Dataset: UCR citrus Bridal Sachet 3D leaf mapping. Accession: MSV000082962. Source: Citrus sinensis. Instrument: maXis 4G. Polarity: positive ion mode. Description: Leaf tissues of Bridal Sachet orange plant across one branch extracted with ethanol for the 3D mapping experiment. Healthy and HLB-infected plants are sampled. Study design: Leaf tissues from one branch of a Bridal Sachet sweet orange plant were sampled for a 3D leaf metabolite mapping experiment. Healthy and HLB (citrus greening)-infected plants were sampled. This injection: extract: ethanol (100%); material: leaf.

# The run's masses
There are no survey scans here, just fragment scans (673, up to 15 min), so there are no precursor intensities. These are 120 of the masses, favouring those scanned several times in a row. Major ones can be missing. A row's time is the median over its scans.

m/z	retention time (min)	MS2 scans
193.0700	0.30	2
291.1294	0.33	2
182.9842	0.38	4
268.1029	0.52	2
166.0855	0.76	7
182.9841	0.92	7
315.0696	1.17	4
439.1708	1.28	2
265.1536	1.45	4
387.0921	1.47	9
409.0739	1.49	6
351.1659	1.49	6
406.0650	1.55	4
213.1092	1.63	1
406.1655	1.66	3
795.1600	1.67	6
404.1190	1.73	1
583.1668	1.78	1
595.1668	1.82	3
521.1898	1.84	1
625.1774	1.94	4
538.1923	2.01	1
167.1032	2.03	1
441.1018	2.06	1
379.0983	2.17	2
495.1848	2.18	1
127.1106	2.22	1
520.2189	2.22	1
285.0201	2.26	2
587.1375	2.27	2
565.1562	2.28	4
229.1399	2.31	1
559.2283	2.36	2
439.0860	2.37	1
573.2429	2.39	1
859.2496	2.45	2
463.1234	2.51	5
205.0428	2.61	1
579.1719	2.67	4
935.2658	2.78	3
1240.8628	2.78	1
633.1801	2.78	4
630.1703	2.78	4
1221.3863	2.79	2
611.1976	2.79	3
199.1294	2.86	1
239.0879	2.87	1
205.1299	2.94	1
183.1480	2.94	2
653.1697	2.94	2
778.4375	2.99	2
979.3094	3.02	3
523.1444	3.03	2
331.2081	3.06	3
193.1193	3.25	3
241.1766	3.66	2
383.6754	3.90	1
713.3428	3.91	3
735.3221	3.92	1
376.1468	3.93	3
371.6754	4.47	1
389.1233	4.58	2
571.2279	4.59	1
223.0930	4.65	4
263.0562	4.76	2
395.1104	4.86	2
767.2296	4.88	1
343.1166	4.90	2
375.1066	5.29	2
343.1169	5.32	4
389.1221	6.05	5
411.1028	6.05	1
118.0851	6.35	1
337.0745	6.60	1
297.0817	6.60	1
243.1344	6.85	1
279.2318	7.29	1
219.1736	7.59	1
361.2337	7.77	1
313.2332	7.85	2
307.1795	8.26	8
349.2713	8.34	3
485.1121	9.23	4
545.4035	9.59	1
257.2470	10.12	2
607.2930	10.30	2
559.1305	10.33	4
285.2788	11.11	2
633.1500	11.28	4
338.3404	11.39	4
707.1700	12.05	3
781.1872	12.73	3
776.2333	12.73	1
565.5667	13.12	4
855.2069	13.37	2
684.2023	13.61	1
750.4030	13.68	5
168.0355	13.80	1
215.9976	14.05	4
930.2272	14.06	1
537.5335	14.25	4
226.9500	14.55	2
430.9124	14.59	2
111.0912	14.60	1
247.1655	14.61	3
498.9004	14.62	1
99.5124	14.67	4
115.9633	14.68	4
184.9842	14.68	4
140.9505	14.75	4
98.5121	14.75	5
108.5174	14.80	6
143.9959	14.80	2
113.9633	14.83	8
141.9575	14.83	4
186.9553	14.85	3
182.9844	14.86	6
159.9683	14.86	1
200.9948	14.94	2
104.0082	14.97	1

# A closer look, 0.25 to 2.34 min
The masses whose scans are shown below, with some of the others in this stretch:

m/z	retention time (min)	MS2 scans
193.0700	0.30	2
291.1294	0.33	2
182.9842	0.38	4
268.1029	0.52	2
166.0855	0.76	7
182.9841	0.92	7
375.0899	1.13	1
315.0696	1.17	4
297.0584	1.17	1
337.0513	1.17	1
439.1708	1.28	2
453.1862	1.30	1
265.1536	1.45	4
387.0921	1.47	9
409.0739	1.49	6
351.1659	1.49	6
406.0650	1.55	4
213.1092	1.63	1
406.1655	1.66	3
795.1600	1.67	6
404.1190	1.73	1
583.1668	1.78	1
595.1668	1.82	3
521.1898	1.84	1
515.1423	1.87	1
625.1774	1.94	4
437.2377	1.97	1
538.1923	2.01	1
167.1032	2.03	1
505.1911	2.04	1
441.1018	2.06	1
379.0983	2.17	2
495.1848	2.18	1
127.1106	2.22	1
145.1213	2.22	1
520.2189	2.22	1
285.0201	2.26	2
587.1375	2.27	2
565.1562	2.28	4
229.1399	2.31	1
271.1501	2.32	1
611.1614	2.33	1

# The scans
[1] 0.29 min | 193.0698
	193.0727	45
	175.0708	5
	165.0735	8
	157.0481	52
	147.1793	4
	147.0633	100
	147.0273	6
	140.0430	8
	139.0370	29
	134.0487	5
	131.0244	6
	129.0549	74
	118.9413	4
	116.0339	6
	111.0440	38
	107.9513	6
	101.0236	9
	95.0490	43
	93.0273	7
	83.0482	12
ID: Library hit: Quinic acid; C7H12O6; [M+H]+; O=C(O)C1(O)CC(O)C(O)C(O)C1.

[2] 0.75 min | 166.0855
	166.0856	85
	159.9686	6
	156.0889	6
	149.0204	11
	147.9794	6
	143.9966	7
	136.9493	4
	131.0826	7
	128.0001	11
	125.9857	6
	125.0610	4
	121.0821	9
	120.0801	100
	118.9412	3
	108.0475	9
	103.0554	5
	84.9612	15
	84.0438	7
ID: Likely formula C9H11NO2 ([M+H]+, ion C9H12NO2+). Confidence 0.94.
Ranked candidates for C9H11NO2 [M+H]+:
- Phenylalanine, NC(Cc1ccccc1)C(=O)O, p=14%
- 2,3,5,6-tetrahydro-1H-indole-2-carboxylic acid, O=C(O)C1CC2=CCCC=C2N1, p=4%
- Atrolactamide, CC(O)(C(N)=O)c1ccccc1, p=3%
- none of these, p=79%

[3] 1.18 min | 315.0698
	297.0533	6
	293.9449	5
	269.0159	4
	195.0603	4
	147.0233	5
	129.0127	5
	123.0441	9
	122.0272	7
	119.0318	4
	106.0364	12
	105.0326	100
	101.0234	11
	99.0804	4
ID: The ion is C13H15O9+. This ion alone may not settle the call. Confidence 0.96.

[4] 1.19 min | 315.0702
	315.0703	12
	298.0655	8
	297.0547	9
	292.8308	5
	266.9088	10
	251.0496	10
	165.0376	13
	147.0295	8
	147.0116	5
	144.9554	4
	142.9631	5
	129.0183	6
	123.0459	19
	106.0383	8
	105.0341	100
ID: The ion is C13H15O9+. This ion alone may not settle the call. Confidence 0.96.

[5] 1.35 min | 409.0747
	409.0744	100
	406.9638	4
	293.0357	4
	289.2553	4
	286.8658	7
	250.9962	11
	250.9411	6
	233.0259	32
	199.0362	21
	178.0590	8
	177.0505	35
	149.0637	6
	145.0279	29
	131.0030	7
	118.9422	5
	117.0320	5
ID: Likely O-Feruloylgalactaric acid, COc1cc(C=CC(=O)OC(C(=O)O)C(O)C(O)C(O)C(=O)O)ccc1O (C16H18O11, [M+Na]+). Confidence 0.82.
Ranked candidates for C16H18O11 [M+Na]+:
- O-Feruloylgalactaric acid, COc1cc(C=CC(=O)OC(C(=O)O)C(O)C(O)C(O)C(=O)O)ccc1O, p=82%
- none of these, p=18%

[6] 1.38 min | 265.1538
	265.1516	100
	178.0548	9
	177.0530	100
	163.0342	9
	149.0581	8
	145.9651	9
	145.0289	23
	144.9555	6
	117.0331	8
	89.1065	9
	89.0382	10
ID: C14H20N2O3, [M+H]+: Feruloylputrescine or an isomer (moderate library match). C(N)CCCNC(=O)C=Cc1ccc(O)c(OC)c1

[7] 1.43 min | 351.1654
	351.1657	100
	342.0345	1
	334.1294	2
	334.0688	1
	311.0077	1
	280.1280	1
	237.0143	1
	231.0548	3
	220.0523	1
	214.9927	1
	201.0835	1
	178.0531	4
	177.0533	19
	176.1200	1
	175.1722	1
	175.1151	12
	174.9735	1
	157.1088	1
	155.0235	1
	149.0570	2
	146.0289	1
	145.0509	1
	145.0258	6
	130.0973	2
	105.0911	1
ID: Likely formula C16H22N4O5 ([M+H]+, ion C16H23N4O5+). Confidence 0.95.
Ranked candidates for C16H22N4O5 [M+H]+:
- COc1cc(C=CC(=O)NC(CCCNC(=N)N)C(=O)O)ccc1O (in silico), p=20%
- COc1ccc(C=CC(=O)NC(CCCN=C(N)N)C(=O)O)cc1O, p=6%
- none of these, p=74%

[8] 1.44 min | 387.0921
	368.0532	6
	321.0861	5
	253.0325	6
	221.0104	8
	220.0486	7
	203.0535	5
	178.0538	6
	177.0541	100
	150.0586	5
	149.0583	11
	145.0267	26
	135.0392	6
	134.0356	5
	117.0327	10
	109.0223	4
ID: Elutes with scan 5, and together they fit one molecule, C16H18O11, as [M+Na]+ there and [M+H]+ here. The ion is then C16H19O11+.

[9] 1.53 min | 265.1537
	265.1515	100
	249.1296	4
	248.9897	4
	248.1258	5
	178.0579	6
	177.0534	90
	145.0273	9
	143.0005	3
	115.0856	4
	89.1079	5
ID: Feruloylputrescine, COc1cc(C=CC(=O)NCCCCN)ccc1O; C14H20N2O3, [M+H]+. No standard was run. Confidence 0.96.
Ranked candidates for C14H20N2O3 [M+H]+:
- Feruloylputrescine, COc1cc(C=CC(=O)NCCCCN)ccc1O, p=96%
- none of these, p=4%

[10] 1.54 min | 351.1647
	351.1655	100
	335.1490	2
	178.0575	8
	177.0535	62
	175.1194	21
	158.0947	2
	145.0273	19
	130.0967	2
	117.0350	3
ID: Likely formula C16H22N4O5 ([M+H]+, ion C16H23N4O5+). Confidence 0.98.
Ranked candidates for C16H22N4O5 [M+H]+:
- COc1cc(C=CC(=O)NC(CCCNC(=N)N)C(=O)O)ccc1O (in silico), p=20%
- COc1ccc(C=CC(=O)NC(CCCN=C(N)N)C(=O)O)cc1O, p=6%
- none of these, p=74%

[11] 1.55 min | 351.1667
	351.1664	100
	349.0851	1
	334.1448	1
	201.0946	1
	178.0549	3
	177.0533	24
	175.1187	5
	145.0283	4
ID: Likely formula C16H22N4O5 ([M+H]+, ion C16H23N4O5+). Confidence 0.99. Likely class: Carboxylic acids and derivatives.
Ranked candidates for C16H22N4O5 [M+H]+:
- COc1cc(C=CC(=O)NC(CCCNC(=N)N)C(=O)O)ccc1O (in silico), p=20%
- COc1ccc(C=CC(=O)NC(CCCN=C(N)N)C(=O)O)cc1O, p=6%
- none of these, p=74%

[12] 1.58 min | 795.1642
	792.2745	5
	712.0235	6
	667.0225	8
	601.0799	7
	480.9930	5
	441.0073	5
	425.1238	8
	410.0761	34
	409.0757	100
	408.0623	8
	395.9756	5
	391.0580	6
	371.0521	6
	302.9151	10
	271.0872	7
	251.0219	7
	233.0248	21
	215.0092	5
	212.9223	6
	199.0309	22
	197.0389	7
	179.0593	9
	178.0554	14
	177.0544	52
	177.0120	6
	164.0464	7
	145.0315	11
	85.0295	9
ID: The ion is C32H36NaO22+. Confidence 0.97. Likely class: Organooxygen compounds.

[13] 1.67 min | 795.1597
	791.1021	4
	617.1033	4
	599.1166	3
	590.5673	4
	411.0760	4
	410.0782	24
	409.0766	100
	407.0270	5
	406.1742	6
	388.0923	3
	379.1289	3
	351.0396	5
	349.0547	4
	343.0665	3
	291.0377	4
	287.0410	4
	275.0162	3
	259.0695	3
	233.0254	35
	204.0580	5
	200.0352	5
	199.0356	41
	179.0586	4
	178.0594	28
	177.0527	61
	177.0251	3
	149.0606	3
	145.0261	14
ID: The ion is C32H36NaO22+. Confidence 0.97.

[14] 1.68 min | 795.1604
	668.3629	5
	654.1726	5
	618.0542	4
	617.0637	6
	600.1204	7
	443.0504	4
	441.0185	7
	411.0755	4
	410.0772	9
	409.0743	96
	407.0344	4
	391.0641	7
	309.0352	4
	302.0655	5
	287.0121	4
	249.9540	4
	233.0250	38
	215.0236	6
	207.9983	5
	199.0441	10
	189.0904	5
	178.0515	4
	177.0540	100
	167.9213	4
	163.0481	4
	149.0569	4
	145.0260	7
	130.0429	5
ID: The ion is C32H36NaO22+. Confidence 0.97.

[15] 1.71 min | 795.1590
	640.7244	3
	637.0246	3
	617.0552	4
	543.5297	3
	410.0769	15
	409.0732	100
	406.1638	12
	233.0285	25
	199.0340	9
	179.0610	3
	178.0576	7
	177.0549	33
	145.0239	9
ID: The ion is C32H36NaO22+. Confidence 0.97.

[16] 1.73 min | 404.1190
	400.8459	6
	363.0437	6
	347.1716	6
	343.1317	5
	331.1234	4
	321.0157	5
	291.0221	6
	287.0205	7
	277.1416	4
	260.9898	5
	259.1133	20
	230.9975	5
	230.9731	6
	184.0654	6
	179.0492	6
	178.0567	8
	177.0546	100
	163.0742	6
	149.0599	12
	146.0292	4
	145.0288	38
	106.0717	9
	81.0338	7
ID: Likely O-Feruloylgalactaric acid, COc1cc(C=CC(=O)OC(C(=O)O)C(O)C(O)C(O)C(=O)O)ccc1O (C16H18O11, [M+NH4]+). Confidence 0.77.
Ranked candidates for C16H18O11 [M+NH4]+:
- O-Feruloylgalactaric acid, COc1cc(C=CC(=O)OC(C(=O)O)C(O)C(O)C(O)C(=O)O)ccc1O, p=77%
- none of these, p=23%

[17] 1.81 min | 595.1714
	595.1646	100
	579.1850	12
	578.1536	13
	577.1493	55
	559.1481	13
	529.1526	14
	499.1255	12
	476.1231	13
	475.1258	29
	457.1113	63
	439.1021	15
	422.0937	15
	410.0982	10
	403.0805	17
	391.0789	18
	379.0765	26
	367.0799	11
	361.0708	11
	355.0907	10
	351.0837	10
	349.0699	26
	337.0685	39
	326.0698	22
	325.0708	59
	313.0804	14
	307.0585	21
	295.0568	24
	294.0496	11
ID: Tentative: Vicenin 2 (C27H30O15, [M+H]+), O=c1cc(-c2ccc(O)cc2)oc2c(C3OC(CO)C(O)C(O)C3O)c(O)c(C3OC(CO)C(O)C(O)C3O)c(O)c12, or a close isomer. Alternative with the same formula: 5,7-dihydroxy-3-(4-hydroxyphenyl)-6,8-bis[3,4,5-trihydroxy-6-(hydroxymethyl)oxan-2-yl]chromen-4-one (O=c1c(-c2ccc(O)cc2)coc2c(C3OC(CO)C(O)C(O)C3O)c(O)c(C3OC(CO)C(O)C(O)C3O)c(O)c12).

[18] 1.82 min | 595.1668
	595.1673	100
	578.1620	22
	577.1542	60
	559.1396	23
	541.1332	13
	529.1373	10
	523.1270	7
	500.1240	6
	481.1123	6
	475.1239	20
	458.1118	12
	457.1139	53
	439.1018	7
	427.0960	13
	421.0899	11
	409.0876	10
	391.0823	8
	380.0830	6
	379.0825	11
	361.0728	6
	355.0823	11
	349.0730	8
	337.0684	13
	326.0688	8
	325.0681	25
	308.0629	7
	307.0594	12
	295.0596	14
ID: [M+H]+, C27H30O15, O=c1cc(-c2ccc(O)cc2)oc2c(C3OC(CO)C(O)C(O)C3O)c(O)c(C3OC(CO)C(O)C(O)C3O)c(O)c12, Vicenin 2 [level 2]

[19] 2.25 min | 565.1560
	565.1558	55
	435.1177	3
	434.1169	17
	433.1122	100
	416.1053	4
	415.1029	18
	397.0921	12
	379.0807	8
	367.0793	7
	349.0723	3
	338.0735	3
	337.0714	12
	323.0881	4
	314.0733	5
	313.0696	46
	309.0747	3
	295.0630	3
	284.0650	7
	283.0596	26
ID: The ion is C26H29O14+. Confidence 1.00. Likely class: Flavonoids.

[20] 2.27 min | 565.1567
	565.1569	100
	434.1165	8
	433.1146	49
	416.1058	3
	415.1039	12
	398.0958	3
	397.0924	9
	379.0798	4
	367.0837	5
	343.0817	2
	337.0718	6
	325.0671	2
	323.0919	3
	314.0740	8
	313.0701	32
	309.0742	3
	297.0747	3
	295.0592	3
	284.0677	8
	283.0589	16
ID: The ion is C26H29O14+. Confidence 1.00.

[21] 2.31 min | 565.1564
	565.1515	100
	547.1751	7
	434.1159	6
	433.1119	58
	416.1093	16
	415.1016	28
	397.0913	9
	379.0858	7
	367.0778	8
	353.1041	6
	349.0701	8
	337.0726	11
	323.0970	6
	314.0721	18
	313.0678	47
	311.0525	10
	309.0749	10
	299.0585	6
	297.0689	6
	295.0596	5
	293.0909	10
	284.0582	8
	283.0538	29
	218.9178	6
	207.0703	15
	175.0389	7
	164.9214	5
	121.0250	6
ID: Tentative: Isovitexin 2''-O-arabinoside (C26H28O14, [M+H]+), O=c1cc(-c2ccc(O)cc2)oc2cc(O)c(C3OC(CO)C(O)C(O)C3OC3OCC(O)C(O)C3O)c(O)c12, or a close isomer. The spectrum does not separate it from O=c1c(-c2ccc(O)cc2)coc2c(C3OC(CO)C(O)C(OC4OCC(O)C(O)C4O)C3O)c(O)cc(O)c12.

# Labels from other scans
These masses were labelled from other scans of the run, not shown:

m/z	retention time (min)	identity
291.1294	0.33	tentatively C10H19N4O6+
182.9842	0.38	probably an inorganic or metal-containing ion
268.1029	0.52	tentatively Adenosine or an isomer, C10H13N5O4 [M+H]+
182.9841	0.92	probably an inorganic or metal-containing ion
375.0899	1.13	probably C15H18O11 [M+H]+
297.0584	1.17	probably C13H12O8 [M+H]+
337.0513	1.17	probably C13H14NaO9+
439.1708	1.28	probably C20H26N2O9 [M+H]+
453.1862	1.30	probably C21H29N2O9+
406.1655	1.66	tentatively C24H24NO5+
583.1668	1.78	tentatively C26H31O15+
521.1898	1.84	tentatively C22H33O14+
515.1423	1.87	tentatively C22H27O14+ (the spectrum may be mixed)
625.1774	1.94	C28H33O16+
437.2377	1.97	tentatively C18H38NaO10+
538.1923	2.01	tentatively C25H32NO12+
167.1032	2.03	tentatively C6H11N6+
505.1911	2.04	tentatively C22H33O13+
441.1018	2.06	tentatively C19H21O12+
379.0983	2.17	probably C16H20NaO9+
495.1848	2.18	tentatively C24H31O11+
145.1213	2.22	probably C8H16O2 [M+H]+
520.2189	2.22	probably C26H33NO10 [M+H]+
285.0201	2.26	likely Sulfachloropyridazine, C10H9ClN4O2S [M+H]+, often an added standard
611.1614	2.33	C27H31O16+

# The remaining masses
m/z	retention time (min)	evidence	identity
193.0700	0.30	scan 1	putatively Quinic acid, C7H12O6 [M+H]+
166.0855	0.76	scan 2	probably C9H11NO2 [M+H]+
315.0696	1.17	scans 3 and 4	probably C13H15O9+
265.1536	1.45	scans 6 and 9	Feruloylputrescine, C14H20N2O3 [M+H]+
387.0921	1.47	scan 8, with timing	probably [M+H]+ of the molecule that gives 409.0739 (likely O-Feruloylgalactaric acid)
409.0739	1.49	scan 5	likely O-Feruloylgalactaric acid, C16H18O11 [M+Na]+
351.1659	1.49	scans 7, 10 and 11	probably C16H22N4O5 [M+H]+
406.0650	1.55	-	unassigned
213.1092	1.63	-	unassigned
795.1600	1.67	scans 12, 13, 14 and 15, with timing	probably [2M+Na]+ of the molecule that gives 404.1190 (likely O-Feruloylgalactaric acid)
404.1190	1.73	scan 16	likely O-Feruloylgalactaric acid, C16H18O11 [M+NH4]+
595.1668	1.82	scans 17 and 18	putatively Vicenin 2, C27H30O15 [M+H]+
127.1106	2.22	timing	probably [M+H-H2O]+ of the molecule that gives 145.1213 (C8H16O2)
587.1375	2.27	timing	probably [M+Na]+ of the molecule that gives 565.1562 (tentatively Isovitexin 2''-O-arabinoside or an isomer)
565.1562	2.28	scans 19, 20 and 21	tentatively Isovitexin 2''-O-arabinoside or an isomer, C26H28O14 [M+H]+
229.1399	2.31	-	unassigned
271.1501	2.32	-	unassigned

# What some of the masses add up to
- At 1.49 min, 2 masses probably come from one molecule, likely O-Feruloylgalactaric acid (C16H18O11): 409.0739 [M+Na]+ and 387.0921 [M+H]+.
- At 1.73 min, 2 masses probably come from one molecule, likely O-Feruloylgalactaric acid (C16H18O11): 404.1190 [M+NH4]+ and 795.1600 [2M+Na]+.
- At 2.22 min, 2 masses probably come from one molecule, C8H16O2: 145.1213 [M+H]+ and 127.1106 [M+H-H2O]+.
- At 2.28 min, 2 masses probably come from one molecule, tentatively Isovitexin 2''-O-arabinoside or an isomer (C26H28O14): 565.1562 [M+H]+ and 587.1375 [M+Na]+.